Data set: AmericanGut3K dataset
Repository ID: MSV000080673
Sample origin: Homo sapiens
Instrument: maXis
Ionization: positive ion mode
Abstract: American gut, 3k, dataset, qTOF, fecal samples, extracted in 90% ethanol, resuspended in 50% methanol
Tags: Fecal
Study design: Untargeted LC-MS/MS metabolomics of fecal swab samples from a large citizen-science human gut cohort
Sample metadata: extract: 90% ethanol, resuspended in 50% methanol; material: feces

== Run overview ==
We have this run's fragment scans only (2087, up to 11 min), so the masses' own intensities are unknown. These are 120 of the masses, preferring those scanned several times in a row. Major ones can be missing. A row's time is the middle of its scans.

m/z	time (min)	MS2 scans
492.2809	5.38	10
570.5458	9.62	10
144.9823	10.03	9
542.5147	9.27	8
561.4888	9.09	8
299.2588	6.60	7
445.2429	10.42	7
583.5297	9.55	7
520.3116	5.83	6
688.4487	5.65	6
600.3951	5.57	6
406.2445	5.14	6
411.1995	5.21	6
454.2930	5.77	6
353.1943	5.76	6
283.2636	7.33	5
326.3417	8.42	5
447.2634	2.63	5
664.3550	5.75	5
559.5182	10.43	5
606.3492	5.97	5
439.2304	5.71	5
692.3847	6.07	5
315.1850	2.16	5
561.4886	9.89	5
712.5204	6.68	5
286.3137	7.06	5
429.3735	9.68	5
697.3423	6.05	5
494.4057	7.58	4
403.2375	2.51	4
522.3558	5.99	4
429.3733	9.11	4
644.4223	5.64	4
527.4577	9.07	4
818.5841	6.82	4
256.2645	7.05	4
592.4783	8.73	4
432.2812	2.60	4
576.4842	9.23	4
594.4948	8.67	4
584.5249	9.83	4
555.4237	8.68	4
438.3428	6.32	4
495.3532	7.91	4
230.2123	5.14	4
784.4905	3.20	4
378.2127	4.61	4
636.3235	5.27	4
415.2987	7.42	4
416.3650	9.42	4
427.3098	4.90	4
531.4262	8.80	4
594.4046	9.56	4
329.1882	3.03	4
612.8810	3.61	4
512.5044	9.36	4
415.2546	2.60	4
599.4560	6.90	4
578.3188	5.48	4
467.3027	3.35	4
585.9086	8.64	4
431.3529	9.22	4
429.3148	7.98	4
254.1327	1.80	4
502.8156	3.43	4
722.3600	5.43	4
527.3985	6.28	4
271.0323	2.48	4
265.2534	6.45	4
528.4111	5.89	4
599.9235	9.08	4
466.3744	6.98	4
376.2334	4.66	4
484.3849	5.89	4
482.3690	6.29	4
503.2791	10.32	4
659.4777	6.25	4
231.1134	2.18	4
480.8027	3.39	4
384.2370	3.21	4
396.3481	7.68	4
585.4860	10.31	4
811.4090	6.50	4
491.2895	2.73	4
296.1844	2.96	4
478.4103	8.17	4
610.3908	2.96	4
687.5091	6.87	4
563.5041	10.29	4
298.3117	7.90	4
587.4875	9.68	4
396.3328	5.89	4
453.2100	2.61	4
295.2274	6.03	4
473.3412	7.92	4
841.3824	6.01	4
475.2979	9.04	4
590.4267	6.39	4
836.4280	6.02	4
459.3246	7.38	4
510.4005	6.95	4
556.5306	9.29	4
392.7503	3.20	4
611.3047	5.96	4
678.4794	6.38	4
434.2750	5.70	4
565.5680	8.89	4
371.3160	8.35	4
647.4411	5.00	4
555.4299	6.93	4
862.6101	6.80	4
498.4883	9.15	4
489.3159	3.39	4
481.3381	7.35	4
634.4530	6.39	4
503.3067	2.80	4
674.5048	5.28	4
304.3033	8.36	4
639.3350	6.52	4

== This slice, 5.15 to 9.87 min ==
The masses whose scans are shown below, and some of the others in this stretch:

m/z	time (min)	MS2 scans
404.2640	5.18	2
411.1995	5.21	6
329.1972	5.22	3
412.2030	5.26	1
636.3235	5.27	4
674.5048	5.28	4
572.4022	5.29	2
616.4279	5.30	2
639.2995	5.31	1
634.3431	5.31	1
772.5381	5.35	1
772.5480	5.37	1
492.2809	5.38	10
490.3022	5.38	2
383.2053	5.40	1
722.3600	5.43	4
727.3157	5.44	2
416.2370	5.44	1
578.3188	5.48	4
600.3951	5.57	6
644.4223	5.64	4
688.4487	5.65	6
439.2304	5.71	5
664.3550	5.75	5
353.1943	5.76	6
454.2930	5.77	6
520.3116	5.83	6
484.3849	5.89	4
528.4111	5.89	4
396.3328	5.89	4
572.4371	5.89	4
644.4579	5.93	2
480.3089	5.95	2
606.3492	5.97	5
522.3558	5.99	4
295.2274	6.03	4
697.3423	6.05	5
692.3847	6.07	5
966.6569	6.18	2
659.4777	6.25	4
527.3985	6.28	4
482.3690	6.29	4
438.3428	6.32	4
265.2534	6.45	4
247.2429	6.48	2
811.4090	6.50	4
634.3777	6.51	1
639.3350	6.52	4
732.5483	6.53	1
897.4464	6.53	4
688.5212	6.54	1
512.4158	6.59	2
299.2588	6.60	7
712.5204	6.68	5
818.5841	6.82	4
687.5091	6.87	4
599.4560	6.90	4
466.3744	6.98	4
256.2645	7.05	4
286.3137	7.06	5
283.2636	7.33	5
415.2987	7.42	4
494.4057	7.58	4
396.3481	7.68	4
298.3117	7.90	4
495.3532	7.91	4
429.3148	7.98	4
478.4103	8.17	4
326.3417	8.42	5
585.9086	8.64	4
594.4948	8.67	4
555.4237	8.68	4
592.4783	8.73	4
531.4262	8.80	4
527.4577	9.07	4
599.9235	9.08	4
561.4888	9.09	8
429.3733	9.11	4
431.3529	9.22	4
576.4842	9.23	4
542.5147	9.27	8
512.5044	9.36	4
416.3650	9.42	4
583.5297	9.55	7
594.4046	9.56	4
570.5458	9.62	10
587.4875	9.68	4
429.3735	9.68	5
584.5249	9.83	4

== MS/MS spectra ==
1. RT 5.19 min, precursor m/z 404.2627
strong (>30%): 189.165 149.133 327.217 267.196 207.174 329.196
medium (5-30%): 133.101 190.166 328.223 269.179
C20H38NO7+; most likely C20H34O7 as [M+NH4]+. No structure assigned. Estimated probability 0.95.
Peaks: 329.196 C17H29O6+ loss of C3H9NO | 327.217 C18H31O5+ loss of C2H7NO2 | 267.196 C16H27O3+ | 207.174 C14H23O+

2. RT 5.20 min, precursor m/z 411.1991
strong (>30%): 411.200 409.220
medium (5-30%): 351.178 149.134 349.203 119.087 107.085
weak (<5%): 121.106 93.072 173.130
Ion formula C19H32NaO8+; adduct and structure open. A better scan would help confirm this.

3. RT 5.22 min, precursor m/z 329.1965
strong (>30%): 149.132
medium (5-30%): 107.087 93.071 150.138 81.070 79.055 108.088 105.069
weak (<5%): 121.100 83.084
C17H29O6+; most likely C17H28O6 as [M+H]+. No structure assigned. A better scan would help confirm this. Estimated probability 0.88.
Peaks: 149.132 C11H17+ | 121.100 C9H13+ | 105.069 C8H9+ | 81.070 C6H9+ | 79.055 C6H7+

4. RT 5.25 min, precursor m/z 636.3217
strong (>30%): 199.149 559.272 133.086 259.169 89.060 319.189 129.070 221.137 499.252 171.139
Small ions: 171.139 C10H19O2+, 129.070 C10H9+, 89.060 C4H9O2+.

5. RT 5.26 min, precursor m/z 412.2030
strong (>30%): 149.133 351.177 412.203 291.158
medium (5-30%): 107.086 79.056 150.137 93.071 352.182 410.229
C19H32NaO8+; most likely C19H32O8 as [M+Na]+. No structure assigned. Estimated probability 0.88. Likely class: Carboxylic acids and derivatives. The selected precursor is its M+1 isotope peak.

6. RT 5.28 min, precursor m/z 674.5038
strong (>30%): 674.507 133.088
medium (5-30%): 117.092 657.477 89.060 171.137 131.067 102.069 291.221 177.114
Ion formula C33H72NO12+; adduct and structure open. A better scan would help confirm this.

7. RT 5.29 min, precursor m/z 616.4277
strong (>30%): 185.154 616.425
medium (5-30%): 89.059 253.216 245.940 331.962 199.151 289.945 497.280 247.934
Ion formula probably C29H62NO12+.

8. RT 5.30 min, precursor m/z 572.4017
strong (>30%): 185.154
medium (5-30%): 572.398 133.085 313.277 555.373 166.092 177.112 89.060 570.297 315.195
Losses from the precursor: NH3 to 555.373. Small ions: 89.060 C4H9O2+.

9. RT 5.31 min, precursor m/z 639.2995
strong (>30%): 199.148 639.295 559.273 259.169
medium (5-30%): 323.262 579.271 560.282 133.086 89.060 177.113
Ion formula probably C30H48NaO13+. A better scan would help confirm this. Estimated probability 0.78.
Peaks: 639.295 precursor | 259.169 C17H23O2+ | 199.148 C15H19+ | 89.060 C4H9O2+

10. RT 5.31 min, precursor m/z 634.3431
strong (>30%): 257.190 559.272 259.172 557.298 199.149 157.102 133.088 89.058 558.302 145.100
Ion formula probably C30H52NO13+. This ion alone may not settle the call. Estimated probability 0.69.
Peaks: 559.272 C27H43O12+ loss of C3H9NO | 557.298 C28H45O11+ loss of C2H7NO2 | 257.190 C18H25O+ | 199.149 C15H19+ | 145.100 C11H13+

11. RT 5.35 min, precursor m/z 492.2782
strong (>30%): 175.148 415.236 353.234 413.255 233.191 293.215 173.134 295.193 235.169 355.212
Ion formula probably C23H42NO10+. A better scan would help confirm this.

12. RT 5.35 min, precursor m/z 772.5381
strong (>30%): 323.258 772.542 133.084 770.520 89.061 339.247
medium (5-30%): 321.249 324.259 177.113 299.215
No confident match or formula.

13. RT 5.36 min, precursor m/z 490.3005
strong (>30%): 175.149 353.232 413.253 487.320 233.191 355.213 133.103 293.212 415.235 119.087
Ion formula probably C24H44NO9+. A better scan would help confirm this.

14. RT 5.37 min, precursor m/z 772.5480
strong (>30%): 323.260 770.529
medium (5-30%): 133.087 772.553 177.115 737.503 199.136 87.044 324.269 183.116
Small ions: 87.044 C4H7O2+.

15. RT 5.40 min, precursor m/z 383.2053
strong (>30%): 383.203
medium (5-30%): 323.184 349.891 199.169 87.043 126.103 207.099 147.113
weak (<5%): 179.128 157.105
Losses from the precursor: C2H4O2 to 323.184. Small ions: 87.043 C4H7O2+.

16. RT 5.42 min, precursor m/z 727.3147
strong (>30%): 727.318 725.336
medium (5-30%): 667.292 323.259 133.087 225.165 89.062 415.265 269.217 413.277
Losses from the precursor: C2H4O2 to 667.292.

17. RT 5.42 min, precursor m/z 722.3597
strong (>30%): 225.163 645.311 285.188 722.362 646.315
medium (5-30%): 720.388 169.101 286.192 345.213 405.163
Ion formula probably C33H56NO16+. A better scan would help confirm this. Estimated probability 0.73.
Peaks: 722.362 precursor | 646.315 C31H50O14+• | 645.311 C31H49O14+ loss of C2H7NO2 | 405.163 C17H27NO10+• | 286.192 C19H26O2+• | 225.163 C17H21+ | 169.101 C13H13+

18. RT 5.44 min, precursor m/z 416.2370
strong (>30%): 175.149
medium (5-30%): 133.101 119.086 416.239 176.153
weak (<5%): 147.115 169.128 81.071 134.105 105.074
Ion formula probably C23H34N3O2S+. A better scan would help confirm this.

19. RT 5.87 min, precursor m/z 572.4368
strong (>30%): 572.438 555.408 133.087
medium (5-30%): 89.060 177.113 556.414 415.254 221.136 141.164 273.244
Ion formula C28H62NO10+; adduct and structure open. Estimated probability 0.99. Likely class: Organooxygen compounds.
Peaks: 572.438 precursor | 555.408 C28H59O10+ loss of NH3 | 415.254 C18H39O10+ | 273.244 C19H31N+• | 141.164 C10H21+ | 89.060 C4H9O2+

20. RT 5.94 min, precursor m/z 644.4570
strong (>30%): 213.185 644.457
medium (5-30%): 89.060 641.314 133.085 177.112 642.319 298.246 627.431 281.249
C31H66NO12+; most likely C31H62O12 as [M+NH4]+. No structure assigned. Estimated probability 0.95. Likely class: Fatty Acyls.
Chance of each structure for C31H62O12 [M+NH4]+: CCCCCCCCCCC(=O)OCCOCCOCCOCCOCCOCCOCCOCCOCCOCCO (in silico): 0.19 | none of these: 0.81
Peaks: 644.457 precursor | 627.431 C31H63O12+ loss of NH3 | 281.249 C18H33O2+ | 213.185 C13H25O2+ | 89.060 C4H9O2+

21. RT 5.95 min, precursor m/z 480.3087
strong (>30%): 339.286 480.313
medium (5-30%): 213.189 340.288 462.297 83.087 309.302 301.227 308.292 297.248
Level 4: C23H47NO7P+.
Peaks: 480.313 precursor | 462.297 C23H45NO6P+ loss of H2O

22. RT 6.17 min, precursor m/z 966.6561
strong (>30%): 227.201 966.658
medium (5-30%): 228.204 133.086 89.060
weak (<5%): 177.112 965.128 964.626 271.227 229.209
C46H96NO19+; most likely C46H92O19 as [M+NH4]+. No structure assigned. Estimated probability 0.94.
Chance of each structure for C46H92O19 [M+NH4]+: CCCCCCCCCCCC(=O)OCCOCCOCCOCCOCCOCCOCCOCCOCCOCCOCCOCCOCCOCCOCCOCCOCCO (in silico): 0.19 | none of these: 0.81
Peaks: 966.658 precursor | 227.201 C14H27O2+ | 89.060 C4H9O2+

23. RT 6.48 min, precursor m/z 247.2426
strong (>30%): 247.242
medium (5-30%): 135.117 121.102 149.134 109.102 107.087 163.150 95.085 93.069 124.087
Ion formula C18H31+; adduct and structure open. A better scan would help confirm this.

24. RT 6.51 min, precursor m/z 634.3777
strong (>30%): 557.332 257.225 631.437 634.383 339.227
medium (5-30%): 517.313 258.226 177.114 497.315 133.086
Ion formula probably C31H56NO12+. This ion alone may not settle the call. Estimated probability 0.71.
Peaks: 634.383 precursor | 557.332 C29H49O10+ loss of C2H7NO2 | 517.313 C30H45O7+ | 497.315 C30H43NO5+• | 257.225 C19H29+

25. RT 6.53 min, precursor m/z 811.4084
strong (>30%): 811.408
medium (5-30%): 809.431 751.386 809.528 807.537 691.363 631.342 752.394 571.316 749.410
Ion formula probably C39H64NaO16+. A better scan would help confirm this.

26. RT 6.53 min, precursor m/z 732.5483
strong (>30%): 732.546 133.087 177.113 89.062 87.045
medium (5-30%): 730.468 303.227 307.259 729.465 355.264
Ion formula probably C36H78NO13+.

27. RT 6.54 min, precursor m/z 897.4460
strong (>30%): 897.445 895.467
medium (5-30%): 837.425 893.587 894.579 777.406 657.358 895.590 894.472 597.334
Ion formula probably C43H70NaO18+. A better scan would help confirm this.

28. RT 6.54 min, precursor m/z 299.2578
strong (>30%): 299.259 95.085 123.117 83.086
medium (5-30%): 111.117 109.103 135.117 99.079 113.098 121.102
Ion formula C18H35O3+; adduct and structure open.

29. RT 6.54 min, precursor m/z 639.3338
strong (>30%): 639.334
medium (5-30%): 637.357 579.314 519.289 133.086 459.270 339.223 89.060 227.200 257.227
Ion formula probably C31H52NaO12+. A better scan would help confirm this. Estimated probability 0.76.
Peaks: 639.334 precursor | 579.314 C29H48NaO10+ loss of C2H4O2 | 519.289 C27H44NaO8+ | 459.270 C25H40NaO6+ | 257.227 C19H29+ | 227.200 C14H27O2+ | 89.060 C4H9O2+

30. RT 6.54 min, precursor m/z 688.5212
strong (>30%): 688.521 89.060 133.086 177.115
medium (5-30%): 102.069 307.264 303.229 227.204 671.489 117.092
Ion formula probably C34H74NO12+. Estimated probability 0.75.
Peaks: 688.521 precursor | 671.489 C34H71O12+ loss of NH3 | 307.264 C20H35O2+ | 89.060 C4H9O2+

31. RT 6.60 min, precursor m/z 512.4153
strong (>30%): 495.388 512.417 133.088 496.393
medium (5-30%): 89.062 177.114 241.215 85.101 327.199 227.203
Ion formula C26H58NO8+; adduct and structure open. Estimated probability 0.99. Likely class: Organooxygen compounds.
Peaks: 512.417 precursor | 495.388 C26H55O8+ loss of NH3 | 327.199 C14H31O8+ | 241.215 C15H29O2+ | 85.101 C6H13+

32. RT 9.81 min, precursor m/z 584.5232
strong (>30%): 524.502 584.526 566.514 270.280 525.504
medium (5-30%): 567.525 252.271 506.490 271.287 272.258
C35H70NO5+; most likely C35H69NO5 as [M+H]+. No structure assigned. Estimated probability 0.94.
Peaks: 584.526 precursor | 566.514 C35H68NO4+ loss of H2O | 524.502 C33H66NO3+ loss of C2H4O2 | 506.490 C33H64NO2+ loss of C2H6O3 | 272.258 C16H34NO2+ | 270.280 C17H36NO+

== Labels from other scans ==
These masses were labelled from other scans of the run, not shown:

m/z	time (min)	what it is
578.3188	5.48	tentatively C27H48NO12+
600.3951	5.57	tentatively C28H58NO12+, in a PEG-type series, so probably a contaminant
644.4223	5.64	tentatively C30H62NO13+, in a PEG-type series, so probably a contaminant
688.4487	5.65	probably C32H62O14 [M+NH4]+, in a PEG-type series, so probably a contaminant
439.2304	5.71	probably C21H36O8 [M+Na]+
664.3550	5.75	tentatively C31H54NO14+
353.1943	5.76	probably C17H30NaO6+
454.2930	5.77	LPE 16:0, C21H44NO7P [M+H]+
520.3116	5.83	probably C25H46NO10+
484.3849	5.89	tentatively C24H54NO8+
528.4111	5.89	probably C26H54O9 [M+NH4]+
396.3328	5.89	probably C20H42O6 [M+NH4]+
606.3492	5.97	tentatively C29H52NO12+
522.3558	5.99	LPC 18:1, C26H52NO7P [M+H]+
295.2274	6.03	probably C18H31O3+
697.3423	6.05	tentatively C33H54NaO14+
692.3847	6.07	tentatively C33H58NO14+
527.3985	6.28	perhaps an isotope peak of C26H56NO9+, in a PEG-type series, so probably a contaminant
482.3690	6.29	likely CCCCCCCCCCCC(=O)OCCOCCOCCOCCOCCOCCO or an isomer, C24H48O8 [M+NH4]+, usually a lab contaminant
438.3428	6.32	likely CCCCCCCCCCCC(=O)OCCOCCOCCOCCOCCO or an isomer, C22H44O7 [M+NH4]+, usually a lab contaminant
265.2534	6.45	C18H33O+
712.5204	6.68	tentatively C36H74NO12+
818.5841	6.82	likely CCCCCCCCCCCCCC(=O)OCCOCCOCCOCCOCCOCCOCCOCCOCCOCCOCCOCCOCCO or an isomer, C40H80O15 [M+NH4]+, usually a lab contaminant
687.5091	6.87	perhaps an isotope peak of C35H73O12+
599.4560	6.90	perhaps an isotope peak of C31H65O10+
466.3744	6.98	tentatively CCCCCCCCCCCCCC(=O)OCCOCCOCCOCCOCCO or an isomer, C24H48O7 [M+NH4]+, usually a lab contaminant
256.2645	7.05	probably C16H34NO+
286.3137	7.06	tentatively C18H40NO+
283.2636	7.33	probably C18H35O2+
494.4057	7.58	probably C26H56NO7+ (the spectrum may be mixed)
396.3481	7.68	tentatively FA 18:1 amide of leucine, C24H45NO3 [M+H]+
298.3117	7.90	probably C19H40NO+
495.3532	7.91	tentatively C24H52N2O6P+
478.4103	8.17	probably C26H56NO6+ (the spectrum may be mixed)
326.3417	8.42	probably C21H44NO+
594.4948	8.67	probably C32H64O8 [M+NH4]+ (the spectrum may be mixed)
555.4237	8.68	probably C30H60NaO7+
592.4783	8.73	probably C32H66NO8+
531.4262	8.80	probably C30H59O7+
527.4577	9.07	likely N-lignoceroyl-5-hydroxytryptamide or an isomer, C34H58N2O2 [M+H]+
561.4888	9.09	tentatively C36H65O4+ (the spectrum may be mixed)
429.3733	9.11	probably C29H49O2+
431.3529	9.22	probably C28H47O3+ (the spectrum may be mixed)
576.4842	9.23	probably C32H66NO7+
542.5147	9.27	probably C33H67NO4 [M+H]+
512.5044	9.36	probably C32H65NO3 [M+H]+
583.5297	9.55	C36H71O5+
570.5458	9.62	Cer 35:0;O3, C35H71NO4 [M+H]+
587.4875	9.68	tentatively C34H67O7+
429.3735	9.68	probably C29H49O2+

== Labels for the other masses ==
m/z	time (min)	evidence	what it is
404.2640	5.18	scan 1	probably C20H34O7 [M+NH4]+
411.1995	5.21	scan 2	probably C19H32NaO8+
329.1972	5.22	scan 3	probably C17H28O6 [M+H]+
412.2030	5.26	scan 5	perhaps an isotope peak of C19H32NaO8+
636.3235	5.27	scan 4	unassigned
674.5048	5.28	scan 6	probably C33H72NO12+
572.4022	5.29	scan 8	unassigned
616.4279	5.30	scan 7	tentatively C29H62NO12+
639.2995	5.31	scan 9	tentatively C30H48NaO13+
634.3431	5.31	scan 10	tentatively C30H52NO13+
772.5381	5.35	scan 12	unassigned
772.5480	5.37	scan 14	unassigned
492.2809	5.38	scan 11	tentatively C23H42NO10+
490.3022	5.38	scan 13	tentatively C24H44NO9+
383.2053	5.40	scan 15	unassigned
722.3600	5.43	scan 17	tentatively C33H56NO16+
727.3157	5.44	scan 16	unassigned
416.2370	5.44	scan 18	tentatively C23H34N3O2S+
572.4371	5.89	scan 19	C28H62NO10+
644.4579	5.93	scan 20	probably C31H62O12 [M+NH4]+
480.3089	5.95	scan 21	C23H47NO7P+
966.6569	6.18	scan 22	probably C46H92O19 [M+NH4]+
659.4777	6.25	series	likely an ethoxylated polymer, one of a series with steps of C2H4O
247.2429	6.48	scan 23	probably C18H31+
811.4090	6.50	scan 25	tentatively C39H64NaO16+
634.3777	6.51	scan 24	tentatively C31H56NO12+
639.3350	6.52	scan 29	tentatively C31H52NaO12+
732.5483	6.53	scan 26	tentatively C36H78NO13+
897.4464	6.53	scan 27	tentatively C43H70NaO18+
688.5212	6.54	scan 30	tentatively C34H74NO12+
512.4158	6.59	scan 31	C26H58NO8+
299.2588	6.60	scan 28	probably C18H35O3+
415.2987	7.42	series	likely an ethoxylated polymer, one of a series with steps of C2H4O
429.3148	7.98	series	likely an ethoxylated polymer, one of a series with steps of C2H4O
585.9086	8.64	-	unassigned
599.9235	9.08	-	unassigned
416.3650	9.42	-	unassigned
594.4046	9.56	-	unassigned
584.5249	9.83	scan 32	probably C35H69NO5 [M+H]+